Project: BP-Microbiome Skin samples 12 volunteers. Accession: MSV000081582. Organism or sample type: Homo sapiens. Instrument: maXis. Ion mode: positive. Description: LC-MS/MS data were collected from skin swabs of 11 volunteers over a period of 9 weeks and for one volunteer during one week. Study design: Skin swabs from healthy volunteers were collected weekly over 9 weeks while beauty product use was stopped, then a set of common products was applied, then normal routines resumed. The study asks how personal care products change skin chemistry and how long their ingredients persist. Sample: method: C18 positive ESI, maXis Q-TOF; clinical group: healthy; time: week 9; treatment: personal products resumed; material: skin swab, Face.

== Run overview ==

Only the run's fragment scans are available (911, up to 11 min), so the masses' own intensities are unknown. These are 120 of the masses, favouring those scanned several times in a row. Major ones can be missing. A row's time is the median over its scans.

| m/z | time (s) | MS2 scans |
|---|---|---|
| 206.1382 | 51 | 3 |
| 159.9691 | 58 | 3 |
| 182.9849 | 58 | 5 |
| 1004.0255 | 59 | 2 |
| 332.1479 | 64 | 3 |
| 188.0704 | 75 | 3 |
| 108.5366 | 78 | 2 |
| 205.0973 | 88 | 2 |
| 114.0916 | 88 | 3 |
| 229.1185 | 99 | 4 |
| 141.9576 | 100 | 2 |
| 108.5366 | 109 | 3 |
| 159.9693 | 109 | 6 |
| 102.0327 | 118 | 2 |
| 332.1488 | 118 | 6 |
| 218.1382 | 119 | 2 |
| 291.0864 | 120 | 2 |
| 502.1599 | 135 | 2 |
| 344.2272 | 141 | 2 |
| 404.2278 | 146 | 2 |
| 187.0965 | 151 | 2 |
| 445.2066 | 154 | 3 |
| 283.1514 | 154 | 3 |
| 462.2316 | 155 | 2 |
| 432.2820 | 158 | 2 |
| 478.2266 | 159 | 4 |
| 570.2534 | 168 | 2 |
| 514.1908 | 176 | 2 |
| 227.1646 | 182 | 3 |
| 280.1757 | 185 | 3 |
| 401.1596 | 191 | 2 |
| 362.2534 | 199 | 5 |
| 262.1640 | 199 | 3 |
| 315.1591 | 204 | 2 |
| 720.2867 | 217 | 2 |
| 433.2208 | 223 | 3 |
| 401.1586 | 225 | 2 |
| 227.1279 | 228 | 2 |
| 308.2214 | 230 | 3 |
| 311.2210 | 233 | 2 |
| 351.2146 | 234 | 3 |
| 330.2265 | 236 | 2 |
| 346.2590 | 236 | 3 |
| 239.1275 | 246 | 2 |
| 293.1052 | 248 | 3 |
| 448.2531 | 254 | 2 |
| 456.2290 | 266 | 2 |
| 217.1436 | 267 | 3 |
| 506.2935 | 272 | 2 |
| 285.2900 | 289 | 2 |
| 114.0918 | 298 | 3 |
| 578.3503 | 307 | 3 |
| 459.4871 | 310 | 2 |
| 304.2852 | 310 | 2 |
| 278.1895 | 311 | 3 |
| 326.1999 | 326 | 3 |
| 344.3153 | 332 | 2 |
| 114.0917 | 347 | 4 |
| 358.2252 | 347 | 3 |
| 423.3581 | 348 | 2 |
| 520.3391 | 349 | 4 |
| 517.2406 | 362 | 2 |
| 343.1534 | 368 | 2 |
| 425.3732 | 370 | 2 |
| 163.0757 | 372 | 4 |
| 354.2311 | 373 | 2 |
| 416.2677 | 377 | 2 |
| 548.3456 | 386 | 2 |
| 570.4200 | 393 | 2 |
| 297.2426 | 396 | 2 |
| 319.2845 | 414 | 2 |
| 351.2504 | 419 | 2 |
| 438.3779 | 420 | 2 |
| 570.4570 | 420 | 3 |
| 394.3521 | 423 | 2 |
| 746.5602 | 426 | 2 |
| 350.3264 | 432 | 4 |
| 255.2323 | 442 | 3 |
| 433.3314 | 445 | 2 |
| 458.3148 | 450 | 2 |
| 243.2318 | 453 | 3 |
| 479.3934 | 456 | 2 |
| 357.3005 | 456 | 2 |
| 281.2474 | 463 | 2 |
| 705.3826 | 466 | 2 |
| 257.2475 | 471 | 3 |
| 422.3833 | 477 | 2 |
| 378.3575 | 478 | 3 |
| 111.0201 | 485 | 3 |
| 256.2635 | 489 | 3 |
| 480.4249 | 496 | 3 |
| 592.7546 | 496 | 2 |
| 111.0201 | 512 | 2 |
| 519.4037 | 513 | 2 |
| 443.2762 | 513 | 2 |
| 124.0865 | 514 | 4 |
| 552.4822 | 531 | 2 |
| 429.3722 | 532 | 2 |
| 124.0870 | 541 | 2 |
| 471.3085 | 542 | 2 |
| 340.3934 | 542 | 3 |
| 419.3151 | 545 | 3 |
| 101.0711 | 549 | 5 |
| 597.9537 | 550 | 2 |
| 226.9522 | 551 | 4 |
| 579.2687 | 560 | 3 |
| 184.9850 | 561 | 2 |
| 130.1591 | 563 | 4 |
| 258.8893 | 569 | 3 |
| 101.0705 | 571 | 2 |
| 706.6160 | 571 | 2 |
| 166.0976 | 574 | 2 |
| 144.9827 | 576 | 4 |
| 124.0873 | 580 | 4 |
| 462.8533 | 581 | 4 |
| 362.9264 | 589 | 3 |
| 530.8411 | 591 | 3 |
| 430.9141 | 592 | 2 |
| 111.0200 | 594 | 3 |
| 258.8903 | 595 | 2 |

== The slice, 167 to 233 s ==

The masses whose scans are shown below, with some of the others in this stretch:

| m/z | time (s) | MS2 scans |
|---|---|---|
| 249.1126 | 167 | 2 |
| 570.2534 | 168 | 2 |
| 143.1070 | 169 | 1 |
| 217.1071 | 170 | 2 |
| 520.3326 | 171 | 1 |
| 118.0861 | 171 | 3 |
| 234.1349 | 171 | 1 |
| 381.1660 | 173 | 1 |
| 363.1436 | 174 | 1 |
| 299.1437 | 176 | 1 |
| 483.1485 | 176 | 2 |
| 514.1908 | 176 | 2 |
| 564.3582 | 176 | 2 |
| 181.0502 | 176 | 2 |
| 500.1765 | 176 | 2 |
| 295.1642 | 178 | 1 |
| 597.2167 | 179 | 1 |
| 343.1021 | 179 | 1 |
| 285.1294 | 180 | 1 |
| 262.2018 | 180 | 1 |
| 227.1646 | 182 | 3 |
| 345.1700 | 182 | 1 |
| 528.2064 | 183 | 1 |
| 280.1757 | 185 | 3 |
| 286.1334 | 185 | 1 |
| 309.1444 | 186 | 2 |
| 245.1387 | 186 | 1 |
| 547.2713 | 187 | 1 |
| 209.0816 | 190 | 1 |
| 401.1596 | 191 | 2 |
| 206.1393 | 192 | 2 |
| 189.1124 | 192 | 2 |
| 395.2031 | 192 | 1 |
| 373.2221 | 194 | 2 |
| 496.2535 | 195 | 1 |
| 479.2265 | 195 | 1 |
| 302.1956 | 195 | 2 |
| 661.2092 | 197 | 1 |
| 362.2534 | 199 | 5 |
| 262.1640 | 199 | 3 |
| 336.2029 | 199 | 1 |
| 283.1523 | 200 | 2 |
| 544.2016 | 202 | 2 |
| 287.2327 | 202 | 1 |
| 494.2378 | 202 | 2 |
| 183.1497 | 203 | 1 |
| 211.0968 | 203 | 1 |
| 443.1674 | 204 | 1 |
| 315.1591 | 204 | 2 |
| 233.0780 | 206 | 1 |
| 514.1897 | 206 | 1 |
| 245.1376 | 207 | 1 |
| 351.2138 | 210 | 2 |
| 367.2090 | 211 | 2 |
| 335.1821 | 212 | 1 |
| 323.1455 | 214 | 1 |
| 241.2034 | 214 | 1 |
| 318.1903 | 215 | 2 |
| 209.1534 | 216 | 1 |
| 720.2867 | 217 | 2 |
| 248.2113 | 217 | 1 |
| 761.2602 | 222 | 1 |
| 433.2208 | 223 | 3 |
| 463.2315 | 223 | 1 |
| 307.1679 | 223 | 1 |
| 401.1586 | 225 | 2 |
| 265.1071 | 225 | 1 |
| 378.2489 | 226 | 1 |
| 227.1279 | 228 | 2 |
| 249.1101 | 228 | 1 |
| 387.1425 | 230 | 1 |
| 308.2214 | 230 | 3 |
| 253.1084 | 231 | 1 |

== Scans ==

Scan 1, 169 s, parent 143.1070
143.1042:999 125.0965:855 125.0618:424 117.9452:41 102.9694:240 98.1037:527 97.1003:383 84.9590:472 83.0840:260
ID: Mass differences fit H2O to 125.0965, CH2O2 to 97.1003. Low-mass fragments fit 97.1003 C7H13+, 83.0840 C6H11+.

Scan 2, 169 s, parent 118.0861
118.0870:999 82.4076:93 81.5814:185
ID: Tentative composition C5H12NO2+. This scan alone may not settle the call.

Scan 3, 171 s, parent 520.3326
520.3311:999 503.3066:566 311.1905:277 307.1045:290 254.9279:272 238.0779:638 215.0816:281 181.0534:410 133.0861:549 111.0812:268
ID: Tentative composition C22H50NO12+.

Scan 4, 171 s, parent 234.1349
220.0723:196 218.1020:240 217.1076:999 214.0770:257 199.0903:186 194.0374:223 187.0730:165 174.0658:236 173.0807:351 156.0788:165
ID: Ion formula C10H20NO5+; adduct and structure open. This scan alone may not settle the call.
Candidates, with the chance of each: Hopantenic acid, CC(C)(CO)C(O)C(=O)NCCCC(=O)O as [M+H]+ 9% | Lactone G (AA-DEG), O=C1CCCCC(=O)OCCOCCO1 as [M+NH4]+ 5% | not listed 86%
Fragment ions: 218.1020 C9H16NO5+ (loss of CH4) | 217.1076 C10H17O5+ (loss of NH3) | 173.0807 C8H13O4+ (loss of C2H7NO)

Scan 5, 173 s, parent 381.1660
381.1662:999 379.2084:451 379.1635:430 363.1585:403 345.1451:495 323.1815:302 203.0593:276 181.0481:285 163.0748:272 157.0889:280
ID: Mass differences fit 2 H2O to 345.1451.

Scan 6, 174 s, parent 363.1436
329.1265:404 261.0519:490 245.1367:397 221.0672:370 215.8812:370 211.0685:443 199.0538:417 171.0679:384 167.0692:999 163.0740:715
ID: Tentative composition C19H23O7+. Some main peaks are unassigned, so the spectrum may be mixed.

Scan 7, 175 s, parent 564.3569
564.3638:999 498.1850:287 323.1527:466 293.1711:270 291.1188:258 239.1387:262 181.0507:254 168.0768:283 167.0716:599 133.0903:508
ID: Tentative composition C24H54NO13+. This scan alone may not settle the call.

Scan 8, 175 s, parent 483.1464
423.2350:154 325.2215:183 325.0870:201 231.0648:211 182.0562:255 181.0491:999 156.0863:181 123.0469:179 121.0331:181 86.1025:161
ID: Tentative composition C22H27O12+. This ion alone may not settle the call.

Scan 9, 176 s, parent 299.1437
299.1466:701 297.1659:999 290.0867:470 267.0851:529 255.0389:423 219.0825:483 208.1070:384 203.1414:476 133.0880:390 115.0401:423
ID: Unknown.

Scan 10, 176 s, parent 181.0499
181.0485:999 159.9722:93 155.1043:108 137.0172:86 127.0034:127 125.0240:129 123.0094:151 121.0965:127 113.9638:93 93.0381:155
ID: Tentative composition C9H9O4+. This scan alone may not settle the call.

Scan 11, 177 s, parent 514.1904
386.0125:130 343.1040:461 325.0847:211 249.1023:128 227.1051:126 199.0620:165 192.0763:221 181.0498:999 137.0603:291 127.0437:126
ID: Tentative composition C23H32NO12+.
Candidates for C23H28O12 [M+NH4]+, with the chance of each: COc1cc(C(=O)OCC2OC(OCCc3ccc(O)c(O)c3)C(O)C(O)C2O)cc(OC)c1O 10% | COc1cc(CO)ccc1OC1OC(COC(=O)c2cc(OC)c(O)c(OC)c2)C(O)C(O)C1O 8% | COc1cc(C(=O)OCC2OC(Oc3cc(CCO)ccc3O)C(O)C(O)C2O)cc(OC)c1O 4% | COc1cc(C(=O)OCC2OC(Oc3ccc(CCO)cc3O)C(O)C(O)C2O)cc(OC)c1O 4% | not listed 74%
Fragment ions: 343.1040 C15H19O9+ (loss of C8H13NO3) | 227.1051 C15H15O2+ | 181.0498 C9H9O4+ | 137.0603 C8H9O2+

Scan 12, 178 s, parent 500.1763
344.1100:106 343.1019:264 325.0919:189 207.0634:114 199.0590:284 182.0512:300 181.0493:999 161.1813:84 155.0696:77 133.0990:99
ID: Likely formula C22H26O12 ([M+NH4]+, ion C22H30NO12+).
Candidates for C22H26O12 [M+NH4]+, with the chance of each: 4-Hydroxy-2-methoxyphenol 1-O-(6-O-syringoyl)glucoside, COc1cc(O)ccc1OC1OC(COC(=O)c2cc(OC)c(O)c(OC)c2)C(O)C(O)C1O 37% | COc1cc(OC2OC(COC(=O)c3cc(OC)c(O)c(OC)c3)C(O)C(O)C2O)ccc1O 15% | COc1ccc(OC2OC(COC(=O)c3cc(OC)c(O)c(OC)c3)C(O)C(O)C2O)c(O)c1 11% | not listed 37%
Fragment ions: 343.1019 C15H19O9+ (loss of C7H11NO3) | 325.0919 C15H17O8+ (loss of C7H13NO4) | 207.0634 C11H11O4+ | 199.0590 C9H11O5+ | 181.0493 C9H9O4+ | 155.0696 C8H11O3+

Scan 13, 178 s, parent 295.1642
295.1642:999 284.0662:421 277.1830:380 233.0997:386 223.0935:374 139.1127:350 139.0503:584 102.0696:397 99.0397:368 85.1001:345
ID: Low-mass fragments fit 139.1127 C9H15O+, 85.1001 C6H13+.

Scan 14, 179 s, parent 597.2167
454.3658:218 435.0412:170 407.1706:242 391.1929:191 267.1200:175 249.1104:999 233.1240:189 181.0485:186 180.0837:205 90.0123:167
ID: Tentative composition C28H37O14+.

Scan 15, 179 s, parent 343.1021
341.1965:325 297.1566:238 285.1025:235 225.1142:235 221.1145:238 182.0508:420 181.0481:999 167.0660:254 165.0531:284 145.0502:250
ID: Tentative composition C15H19O9+. This scan alone may not settle the call. Some main peaks are unassigned, so the spectrum may be mixed.

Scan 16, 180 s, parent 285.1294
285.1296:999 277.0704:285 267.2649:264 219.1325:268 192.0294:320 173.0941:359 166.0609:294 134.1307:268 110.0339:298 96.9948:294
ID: Tentative composition C12H22NaO6+. This ion alone may not settle the call. Some main peaks are unassigned, so the spectrum may be mixed.

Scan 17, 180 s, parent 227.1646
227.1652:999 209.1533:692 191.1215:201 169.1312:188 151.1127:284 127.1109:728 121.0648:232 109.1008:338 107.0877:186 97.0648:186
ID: Ion formula C13H23O3+; adduct and structure open.

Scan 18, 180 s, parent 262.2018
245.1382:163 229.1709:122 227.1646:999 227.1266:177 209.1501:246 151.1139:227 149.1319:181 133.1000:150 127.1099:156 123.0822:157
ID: Tentative composition C13H28NO4+. Some main peaks are unassigned, so the spectrum may be mixed.

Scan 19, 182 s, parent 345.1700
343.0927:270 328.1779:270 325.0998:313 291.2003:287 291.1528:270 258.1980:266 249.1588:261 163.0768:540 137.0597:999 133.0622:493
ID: Likely formula C20H24O5 ([M+H]+, ion C20H25O5+). Some main peaks are unassigned, so the spectrum may be mixed.

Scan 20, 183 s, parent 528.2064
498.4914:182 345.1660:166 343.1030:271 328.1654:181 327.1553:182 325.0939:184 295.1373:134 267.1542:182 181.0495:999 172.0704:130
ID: Tentative composition C24H34NO12+.
Fragment ions: 343.1030 C15H19O9+ (loss of C9H15NO3) | 325.0939 C15H17O8+ | 295.1373 C12H23O8+ | 181.0495 C9H9O4+

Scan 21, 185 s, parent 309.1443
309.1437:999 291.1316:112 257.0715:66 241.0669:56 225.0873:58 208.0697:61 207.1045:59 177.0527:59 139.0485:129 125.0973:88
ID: Tentative composition C15H21N2O5+. This scan alone may not settle the call.

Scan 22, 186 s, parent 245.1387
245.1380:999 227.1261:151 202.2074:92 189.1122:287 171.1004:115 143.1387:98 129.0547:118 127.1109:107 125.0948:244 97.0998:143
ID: Ion formula C12H21O5+; adduct and structure open. This scan alone may not settle the call.

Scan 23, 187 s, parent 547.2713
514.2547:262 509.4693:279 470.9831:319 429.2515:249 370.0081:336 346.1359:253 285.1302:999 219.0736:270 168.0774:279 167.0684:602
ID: Tentative composition C24H44NaO12+. This ion alone may not settle the call. Some main peaks are unassigned, so the spectrum may be mixed.

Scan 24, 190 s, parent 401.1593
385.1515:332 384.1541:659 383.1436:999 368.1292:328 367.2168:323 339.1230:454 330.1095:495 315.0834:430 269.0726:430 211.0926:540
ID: Tentative composition C22H25O7+. This scan alone may not settle the call. Some main peaks are unassigned, so the spectrum may be mixed.

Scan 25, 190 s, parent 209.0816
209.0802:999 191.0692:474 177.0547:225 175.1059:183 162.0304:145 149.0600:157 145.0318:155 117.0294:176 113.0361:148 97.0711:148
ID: Ion formula C11H13O4+; adduct and structure open.

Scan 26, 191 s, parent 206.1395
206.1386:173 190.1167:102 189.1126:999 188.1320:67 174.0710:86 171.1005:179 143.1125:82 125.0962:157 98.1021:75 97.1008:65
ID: Likely Azelaic acid, O=C(O)CCCCCCCC(=O)O (C9H16O4, [M+NH4]+). Likely class: Fatty Acyls. This scan alone may not settle the call.
Candidates for C9H16O4 [M+NH4]+, with the chance of each: Azelaic acid, O=C(O)CCCCCCCC(=O)O 84% | not listed 16%
Fragment ions: 206.1386 C9H20NO4+ precursor | 189.1126 C9H17O4+ (loss of NH3) | 171.1005 C9H15O3+ (loss of H2O + NH3) | 125.0962 C8H13O+ | 97.1008 C7H13+ (loss of C2H7NO4)

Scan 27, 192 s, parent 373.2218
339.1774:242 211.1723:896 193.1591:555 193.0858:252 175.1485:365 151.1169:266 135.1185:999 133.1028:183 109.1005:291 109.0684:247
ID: Likely formula C19H32O7 ([M+H]+, ion C19H33O7+). Some main peaks are unassigned, so the spectrum may be mixed.

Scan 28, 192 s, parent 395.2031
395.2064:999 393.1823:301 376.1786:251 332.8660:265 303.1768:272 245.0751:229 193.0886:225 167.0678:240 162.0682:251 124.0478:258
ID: Appears at about the same time as scan 27, and together they fit one molecule, C19H32O7, as [M+H]+ there and [M+Na]+ here. So this ion is probably C19H32NaO7+.

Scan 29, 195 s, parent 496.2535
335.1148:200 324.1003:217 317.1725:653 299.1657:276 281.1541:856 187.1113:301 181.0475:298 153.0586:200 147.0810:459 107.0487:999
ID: Tentative composition C25H38NO9+.
Candidates for C25H34O9 [M+NH4]+, with the chance of each: OCC1OC(OC(CCc2ccc(O)cc2)CC(O)CCc2ccc(O)cc2)C(O)C(O)C1O 38% | OCC1OC(OC(CCc2ccc(O)cc2)C(O)CCCc2ccc(O)cc2)C(O)C(O)C1O 4% | not listed 58%
Fragment ions: 335.1148 C17H19O7+ (loss of C8H19NO2) | 317.1725 C19H25O4+ (loss of C6H13NO5) | 299.1657 C19H23O3+ (loss of C6H15NO6) | 187.1113 C13H15O+ | 147.0810 C10H11O+ | 107.0487 C7H7O+

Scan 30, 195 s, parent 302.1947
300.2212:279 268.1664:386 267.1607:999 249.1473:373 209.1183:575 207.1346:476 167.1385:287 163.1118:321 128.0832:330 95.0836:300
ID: Tentative composition C15H28NO5+. Some main peaks are unassigned, so the spectrum may be mixed.

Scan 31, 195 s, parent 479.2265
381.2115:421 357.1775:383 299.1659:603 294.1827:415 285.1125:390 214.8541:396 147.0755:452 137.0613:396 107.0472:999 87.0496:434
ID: Tentative composition C25H35O9+. This scan alone may not settle the call. Some main peaks are unassigned, so the spectrum may be mixed.

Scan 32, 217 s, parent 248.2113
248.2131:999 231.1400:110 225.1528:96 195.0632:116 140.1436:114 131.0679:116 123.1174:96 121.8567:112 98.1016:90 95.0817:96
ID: Low-mass fragments fit 140.1436 C9H18N+, 123.1174 C9H15+.

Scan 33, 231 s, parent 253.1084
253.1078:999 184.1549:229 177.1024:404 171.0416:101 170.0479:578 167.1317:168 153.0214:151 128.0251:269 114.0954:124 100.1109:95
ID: Low-mass fragments fit 100.1109 C6H14N+.

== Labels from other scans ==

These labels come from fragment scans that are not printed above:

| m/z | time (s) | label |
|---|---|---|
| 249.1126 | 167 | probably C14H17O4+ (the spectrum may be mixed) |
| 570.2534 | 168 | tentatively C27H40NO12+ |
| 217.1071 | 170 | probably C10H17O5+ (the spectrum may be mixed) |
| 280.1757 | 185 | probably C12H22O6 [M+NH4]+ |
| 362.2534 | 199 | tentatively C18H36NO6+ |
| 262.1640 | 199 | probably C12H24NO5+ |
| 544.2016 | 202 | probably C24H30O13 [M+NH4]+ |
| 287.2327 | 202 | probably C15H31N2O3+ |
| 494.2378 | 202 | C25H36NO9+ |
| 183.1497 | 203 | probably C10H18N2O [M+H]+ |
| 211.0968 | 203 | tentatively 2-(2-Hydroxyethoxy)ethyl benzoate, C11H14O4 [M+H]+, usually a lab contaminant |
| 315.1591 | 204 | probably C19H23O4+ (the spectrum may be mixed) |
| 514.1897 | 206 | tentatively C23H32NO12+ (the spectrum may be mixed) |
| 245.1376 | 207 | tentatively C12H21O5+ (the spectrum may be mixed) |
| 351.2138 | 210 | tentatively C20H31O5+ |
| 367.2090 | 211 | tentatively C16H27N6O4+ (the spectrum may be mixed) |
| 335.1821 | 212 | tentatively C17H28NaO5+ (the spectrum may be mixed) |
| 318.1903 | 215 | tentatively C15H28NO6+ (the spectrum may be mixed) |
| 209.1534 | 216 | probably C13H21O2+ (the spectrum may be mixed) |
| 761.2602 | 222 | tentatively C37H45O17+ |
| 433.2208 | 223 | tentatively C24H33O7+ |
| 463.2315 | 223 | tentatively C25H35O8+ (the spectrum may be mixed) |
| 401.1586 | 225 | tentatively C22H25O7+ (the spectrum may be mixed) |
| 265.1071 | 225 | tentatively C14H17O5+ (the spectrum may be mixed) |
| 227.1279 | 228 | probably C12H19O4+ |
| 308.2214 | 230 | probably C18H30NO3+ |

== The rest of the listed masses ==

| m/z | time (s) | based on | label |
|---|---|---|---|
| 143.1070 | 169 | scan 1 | unknown |
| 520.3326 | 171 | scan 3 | tentatively C22H50NO12+, in a PEG-type series, so probably a contaminant |
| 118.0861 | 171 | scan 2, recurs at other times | tentatively C5H12NO2+ (perhaps background, or a peak's tail) |
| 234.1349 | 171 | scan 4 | probably C10H20NO5+ |
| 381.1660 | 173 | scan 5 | unknown |
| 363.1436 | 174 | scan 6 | tentatively C19H23O7+ (the spectrum may be mixed) |
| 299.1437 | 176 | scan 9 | unknown |
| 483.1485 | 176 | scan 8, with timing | probably [M+H]+ of the molecule that gives 500.1765 (C22H26O12) |
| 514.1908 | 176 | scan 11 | tentatively C23H32NO12+ |
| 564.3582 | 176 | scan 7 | tentatively C24H54NO13+, in a PEG-type series, so probably a contaminant |
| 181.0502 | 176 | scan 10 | tentatively C9H9O4+ |
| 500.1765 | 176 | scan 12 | probably C22H26O12 [M+NH4]+ |
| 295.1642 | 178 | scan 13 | unknown |
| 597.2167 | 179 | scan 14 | tentatively C28H37O14+ |
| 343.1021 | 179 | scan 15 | tentatively C15H19O9+ (the spectrum may be mixed) |
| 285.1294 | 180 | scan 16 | tentatively C12H22NaO6+ (the spectrum may be mixed) |
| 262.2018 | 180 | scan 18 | tentatively C13H28NO4+ (the spectrum may be mixed) |
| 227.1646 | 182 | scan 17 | probably C13H23O3+ |
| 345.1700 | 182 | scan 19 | probably C20H24O5 [M+H]+ (the spectrum may be mixed) |
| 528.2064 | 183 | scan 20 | tentatively C24H34NO12+ |
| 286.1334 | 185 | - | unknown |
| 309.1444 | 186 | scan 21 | tentatively C15H21N2O5+ |
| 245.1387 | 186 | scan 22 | probably C12H21O5+ |
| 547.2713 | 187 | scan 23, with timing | probably [2M+Na]+ of the molecule that gives 280.1757 (C12H22O6) |
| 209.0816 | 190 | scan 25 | probably C11H13O4+ |
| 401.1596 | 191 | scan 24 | tentatively C22H25O7+ (the spectrum may be mixed) |
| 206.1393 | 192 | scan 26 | likely Azelaic acid, C9H16O4 [M+NH4]+ |
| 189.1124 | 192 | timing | probably [M+H]+ of the molecule that gives 206.1393 (likely Azelaic acid) |
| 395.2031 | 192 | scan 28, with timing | probably [M+Na]+ of the molecule that gives 373.2221 (C19H32O7) |
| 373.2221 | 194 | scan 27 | probably C19H32O7 [M+H]+ (the spectrum may be mixed) |
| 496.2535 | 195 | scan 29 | tentatively C25H38NO9+ |
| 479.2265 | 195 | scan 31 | tentatively C25H35O9+ (the spectrum may be mixed) |
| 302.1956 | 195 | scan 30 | tentatively C15H28NO5+ (the spectrum may be mixed) |
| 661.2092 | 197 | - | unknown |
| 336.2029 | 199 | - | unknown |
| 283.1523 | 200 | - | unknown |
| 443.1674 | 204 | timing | probably [2M+Na]+ of the molecule that gives 211.0968 (tentatively 2-(2-Hydroxyethoxy)ethyl benzoate), usually a lab contaminant |
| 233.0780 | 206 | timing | probably [M+Na]+ of the molecule that gives 211.0968 (tentatively 2-(2-Hydroxyethoxy)ethyl benzoate), usually a lab contaminant |
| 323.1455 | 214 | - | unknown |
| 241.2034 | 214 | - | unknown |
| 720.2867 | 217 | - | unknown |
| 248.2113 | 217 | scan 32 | unknown |
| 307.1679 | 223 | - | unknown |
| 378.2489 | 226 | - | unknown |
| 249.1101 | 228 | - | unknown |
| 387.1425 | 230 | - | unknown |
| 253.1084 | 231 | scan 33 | unknown |

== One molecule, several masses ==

- At 176 s, 2 masses probably come from one molecule, C22H26O12: 500.1765 [M+NH4]+ and 483.1485 [M+H]+.
- At 185 s, 2 masses probably come from one molecule, C12H22O6: 280.1757 [M+NH4]+ and 547.2713 [2M+Na]+.
- At 192 s, 2 masses probably come from one molecule, likely Azelaic acid (C9H16O4): 206.1393 [M+NH4]+ and 189.1124 [M+H]+.
- At 194 s, 2 masses probably come from one molecule, C19H32O7: 373.2221 [M+H]+ and 395.2031 [M+Na]+.
- At 203 s, 3 masses probably come from one molecule, tentatively 2-(2-Hydroxyethoxy)ethyl benzoate (C11H14O4), usually a lab contaminant: 211.0968 [M+H]+, 233.0780 [M+Na]+ and 443.1674 [2M+Na]+.